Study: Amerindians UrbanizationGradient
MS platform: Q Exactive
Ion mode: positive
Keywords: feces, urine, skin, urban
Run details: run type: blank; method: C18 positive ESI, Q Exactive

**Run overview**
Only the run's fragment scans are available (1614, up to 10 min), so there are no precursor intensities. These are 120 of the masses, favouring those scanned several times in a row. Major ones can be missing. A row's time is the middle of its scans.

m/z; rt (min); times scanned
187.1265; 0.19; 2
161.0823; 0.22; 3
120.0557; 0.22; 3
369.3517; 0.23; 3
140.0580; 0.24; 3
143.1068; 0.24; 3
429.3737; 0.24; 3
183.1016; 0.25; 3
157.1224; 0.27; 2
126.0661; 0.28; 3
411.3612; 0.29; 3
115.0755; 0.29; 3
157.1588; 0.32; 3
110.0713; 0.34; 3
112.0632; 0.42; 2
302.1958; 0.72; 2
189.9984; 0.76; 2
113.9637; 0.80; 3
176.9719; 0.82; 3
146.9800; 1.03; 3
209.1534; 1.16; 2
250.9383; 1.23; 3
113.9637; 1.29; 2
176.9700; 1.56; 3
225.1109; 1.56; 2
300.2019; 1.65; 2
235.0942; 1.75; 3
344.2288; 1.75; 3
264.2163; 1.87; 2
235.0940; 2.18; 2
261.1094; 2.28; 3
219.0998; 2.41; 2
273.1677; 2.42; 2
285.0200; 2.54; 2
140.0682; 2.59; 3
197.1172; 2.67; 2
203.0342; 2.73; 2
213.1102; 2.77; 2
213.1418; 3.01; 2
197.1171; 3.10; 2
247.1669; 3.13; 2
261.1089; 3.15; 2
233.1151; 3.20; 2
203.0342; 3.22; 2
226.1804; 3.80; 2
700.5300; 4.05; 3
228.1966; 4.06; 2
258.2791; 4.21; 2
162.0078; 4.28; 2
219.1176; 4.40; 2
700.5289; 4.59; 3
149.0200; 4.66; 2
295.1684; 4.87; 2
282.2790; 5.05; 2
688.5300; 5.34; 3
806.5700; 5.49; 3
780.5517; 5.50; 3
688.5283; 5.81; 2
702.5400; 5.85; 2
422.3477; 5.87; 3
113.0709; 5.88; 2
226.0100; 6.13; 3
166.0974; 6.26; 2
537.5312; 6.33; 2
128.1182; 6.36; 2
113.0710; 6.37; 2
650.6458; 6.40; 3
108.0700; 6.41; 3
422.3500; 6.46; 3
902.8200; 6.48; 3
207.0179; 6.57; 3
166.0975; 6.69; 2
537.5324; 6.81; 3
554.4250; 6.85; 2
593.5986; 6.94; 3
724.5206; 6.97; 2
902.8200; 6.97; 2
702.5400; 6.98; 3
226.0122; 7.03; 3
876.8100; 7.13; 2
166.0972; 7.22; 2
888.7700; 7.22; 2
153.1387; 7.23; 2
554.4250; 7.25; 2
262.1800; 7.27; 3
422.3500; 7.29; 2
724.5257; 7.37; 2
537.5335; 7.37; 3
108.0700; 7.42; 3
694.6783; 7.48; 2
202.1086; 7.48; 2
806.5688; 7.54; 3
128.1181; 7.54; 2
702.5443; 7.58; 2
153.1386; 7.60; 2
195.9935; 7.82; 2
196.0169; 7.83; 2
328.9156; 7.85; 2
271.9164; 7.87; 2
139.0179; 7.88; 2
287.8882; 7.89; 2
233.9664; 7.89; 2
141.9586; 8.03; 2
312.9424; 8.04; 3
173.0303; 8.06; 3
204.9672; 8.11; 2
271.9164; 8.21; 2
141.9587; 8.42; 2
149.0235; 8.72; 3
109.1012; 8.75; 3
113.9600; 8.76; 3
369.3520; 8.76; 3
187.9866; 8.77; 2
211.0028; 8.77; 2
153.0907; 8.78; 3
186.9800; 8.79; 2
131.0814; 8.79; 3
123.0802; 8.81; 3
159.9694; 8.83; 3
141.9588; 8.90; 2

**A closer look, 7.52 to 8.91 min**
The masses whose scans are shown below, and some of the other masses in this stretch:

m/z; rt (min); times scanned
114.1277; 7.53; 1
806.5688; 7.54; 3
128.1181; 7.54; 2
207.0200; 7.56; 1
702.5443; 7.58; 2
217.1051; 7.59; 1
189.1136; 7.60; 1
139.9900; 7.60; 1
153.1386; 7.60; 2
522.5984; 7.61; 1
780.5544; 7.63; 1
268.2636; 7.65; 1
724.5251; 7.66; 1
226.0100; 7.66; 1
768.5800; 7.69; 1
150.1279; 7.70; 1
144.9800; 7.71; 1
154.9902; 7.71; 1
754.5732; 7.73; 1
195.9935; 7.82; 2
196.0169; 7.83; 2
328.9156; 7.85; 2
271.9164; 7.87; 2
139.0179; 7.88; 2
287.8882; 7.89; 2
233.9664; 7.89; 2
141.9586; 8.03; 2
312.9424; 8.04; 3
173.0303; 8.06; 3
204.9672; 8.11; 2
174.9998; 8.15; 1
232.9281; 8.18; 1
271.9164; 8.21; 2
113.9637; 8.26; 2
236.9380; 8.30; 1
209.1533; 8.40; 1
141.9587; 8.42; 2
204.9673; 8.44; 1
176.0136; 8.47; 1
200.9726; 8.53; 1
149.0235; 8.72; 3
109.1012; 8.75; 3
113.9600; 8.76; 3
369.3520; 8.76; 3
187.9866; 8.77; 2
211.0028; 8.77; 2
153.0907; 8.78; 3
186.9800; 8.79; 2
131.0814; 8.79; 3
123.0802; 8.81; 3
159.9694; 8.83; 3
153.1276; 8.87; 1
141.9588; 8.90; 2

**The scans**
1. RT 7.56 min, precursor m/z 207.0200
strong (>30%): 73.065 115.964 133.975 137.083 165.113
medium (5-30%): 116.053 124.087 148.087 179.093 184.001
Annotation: Likely inorganic or metal-containing ion. This scan alone may not settle the call.

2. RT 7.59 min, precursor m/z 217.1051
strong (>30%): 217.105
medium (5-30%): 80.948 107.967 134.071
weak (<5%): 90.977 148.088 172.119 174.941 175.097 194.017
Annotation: Likely inorganic or metal-containing ion.

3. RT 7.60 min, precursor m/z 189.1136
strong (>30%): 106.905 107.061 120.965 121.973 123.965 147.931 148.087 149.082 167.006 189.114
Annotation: Best ion formula, uncertain: C10H13N4+. This spectrum alone may not be enough to confirm it. Much of the strong signal is not assigned to this ion.

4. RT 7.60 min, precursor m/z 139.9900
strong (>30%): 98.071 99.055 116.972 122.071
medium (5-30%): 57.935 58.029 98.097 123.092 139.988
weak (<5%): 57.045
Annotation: Likely inorganic or metal-containing ion. This scan alone may not settle the call.

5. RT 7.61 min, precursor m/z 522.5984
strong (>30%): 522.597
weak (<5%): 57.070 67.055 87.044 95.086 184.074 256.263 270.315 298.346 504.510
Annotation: Best ion formula, uncertain: C36H76N+.

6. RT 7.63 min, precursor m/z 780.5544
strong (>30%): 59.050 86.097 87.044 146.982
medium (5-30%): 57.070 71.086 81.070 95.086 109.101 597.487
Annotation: C42H80NNaO8P+; most likely C42H80NO8P as [M+Na]+. No structure assigned. Class: Glycerophospholipids. This scan alone may not settle the call.
Peaks: 146.982 C2H5NaO4P+; 109.101 C8H13+; 95.086 C7H11+; 87.044 C4H7O2+; 86.097 C5H12N+; 81.070 C6H9+; 71.086 C5H11+; 59.050 C3H7O+; 57.070 C4H9+

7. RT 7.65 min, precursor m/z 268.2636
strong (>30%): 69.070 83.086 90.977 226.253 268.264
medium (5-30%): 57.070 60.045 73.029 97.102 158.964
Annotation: Best ion formula, uncertain: C17H34NO+.
Peaks: 268.264 C17H34NO+ precursor; 226.253 C15H32N+; 97.102 C7H13+; 83.086 C6H11+; 69.070 C5H9+; 60.045 C2H6NO+; 57.070 C4H9+

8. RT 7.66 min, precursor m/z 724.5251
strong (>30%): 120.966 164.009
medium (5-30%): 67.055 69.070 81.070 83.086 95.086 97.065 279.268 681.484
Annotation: Composition C39H76NNaO7P+; not identified further. Class: Glycerophospholipids.
Peaks: 681.484 C37H71NaO7P+; 279.268 C19H35O+; 164.009 C2H8NNaO4P+; 97.065 C6H9O+; 95.086 C7H11+; 83.086 C6H11+; 81.070 C6H9+; 69.070 C5H9+; 67.055 C5H7+

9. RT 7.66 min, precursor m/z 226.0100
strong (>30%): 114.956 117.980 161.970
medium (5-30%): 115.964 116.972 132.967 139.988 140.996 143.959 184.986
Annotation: Likely inorganic or metal-containing ion.

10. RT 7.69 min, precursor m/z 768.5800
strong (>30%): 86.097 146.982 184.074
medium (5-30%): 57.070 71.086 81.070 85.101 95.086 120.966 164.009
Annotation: Small ions: 95.086 C7H11+, 86.097 C5H12N+, 85.101 C6H13+, 81.070 C6H9+, 71.086 C5H11+, 57.070 C4H9+. Formula: undetermined. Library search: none.

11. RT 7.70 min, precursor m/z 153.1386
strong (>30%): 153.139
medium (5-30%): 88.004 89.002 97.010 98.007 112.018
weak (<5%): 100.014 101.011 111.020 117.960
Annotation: Composition C9H17N2+; not identified further. This scan alone may not settle the call.

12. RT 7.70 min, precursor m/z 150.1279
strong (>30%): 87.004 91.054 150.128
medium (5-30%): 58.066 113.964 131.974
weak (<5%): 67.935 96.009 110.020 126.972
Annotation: Tentatively Benzyltrimethylammonium, C[N+](C)(C)Cc1ccccc1 (C10H16N, [M]+). Class: Benzene and substituted derivatives.
Possible structures for C10H16N [M]+ (probability): Benzyltrimethylammonium, C[N+](C)(C)Cc1ccccc1 0.70; something else 0.30
Peaks: 150.128 C10H16N+ precursor; 91.054 C7H7+; 58.066 C3H8N+

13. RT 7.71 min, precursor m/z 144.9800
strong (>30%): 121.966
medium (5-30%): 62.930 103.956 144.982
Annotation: Likely inorganic or metal-containing ion. This scan alone may not settle the call.

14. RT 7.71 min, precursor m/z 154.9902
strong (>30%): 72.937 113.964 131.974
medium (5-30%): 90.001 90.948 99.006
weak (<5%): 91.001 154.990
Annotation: Likely inorganic or metal-containing ion.

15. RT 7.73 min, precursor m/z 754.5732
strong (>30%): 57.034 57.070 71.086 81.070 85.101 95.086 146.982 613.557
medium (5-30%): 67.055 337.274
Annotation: Best ion formula, uncertain: C43H81NO7P+. Class: Glycerophospholipids.
Peaks: 613.557 C41H73O3+; 337.274 C21H37O3+; 95.086 C7H11+; 85.101 C6H13+; 81.070 C6H9+; 71.086 C5H11+; 67.055 C5H7+; 57.070 C4H9+; 57.034 C3H5O+

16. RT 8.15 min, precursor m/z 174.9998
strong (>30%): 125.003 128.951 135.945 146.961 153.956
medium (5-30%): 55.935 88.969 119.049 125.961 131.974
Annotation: Likely inorganic or metal-containing ion.

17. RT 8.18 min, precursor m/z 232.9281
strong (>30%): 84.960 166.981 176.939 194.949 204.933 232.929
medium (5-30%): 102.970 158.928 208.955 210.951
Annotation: Likely inorganic or metal-containing ion.

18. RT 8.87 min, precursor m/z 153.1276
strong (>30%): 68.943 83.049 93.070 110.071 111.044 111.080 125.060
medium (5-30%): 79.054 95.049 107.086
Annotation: Composition C10H17O+; not identified further.

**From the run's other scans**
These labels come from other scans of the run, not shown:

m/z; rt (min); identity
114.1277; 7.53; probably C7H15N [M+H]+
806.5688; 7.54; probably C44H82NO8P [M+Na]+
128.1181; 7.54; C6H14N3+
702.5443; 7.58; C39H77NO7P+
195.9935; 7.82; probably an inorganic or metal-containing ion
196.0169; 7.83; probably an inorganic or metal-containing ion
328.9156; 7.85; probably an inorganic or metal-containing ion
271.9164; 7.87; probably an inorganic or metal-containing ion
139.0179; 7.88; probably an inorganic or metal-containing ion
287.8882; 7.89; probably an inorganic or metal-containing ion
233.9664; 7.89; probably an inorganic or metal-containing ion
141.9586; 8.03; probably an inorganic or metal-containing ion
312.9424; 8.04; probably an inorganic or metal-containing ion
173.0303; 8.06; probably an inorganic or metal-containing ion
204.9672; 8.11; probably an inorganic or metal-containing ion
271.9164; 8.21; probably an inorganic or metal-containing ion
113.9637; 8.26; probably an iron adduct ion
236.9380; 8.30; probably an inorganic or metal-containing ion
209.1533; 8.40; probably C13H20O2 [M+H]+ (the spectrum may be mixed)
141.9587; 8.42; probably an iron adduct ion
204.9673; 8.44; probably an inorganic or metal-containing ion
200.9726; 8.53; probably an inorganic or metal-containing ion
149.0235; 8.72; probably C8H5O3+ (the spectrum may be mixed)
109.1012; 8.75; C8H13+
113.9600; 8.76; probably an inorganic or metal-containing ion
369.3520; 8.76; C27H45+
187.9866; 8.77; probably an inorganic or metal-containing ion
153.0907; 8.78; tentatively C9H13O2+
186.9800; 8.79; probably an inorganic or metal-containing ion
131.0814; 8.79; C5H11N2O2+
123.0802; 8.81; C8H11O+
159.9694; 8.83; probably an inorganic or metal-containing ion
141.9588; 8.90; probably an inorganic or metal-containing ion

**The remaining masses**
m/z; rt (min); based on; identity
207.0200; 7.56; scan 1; probably an inorganic or metal-containing ion
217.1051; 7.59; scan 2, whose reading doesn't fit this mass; unassigned
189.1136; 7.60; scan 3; tentatively C10H13N4+ (the spectrum may be mixed)
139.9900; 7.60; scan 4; probably an inorganic or metal-containing ion
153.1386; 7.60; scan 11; probably C9H17N2+
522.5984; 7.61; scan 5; tentatively C36H76N+
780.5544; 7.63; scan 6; probably C42H80NO8P [M+Na]+
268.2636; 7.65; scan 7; tentatively C17H34NO+
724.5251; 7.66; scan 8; C39H76NNaO7P+
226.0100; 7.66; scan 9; probably an inorganic or metal-containing ion
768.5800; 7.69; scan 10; unassigned
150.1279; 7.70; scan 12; tentatively Benzyltrimethylammonium, C10H16N [M]+, usually a lab contaminant
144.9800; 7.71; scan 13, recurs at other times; probably an inorganic or metal-containing ion (perhaps background, or a peak's tail)
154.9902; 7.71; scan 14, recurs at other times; probably an inorganic or metal-containing ion (perhaps background, or a peak's tail)
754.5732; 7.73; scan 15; tentatively C43H81NO7P+
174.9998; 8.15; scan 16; probably an inorganic or metal-containing ion
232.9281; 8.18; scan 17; probably an inorganic or metal-containing ion
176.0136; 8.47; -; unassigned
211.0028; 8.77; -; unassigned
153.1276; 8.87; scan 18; probably C10H17O+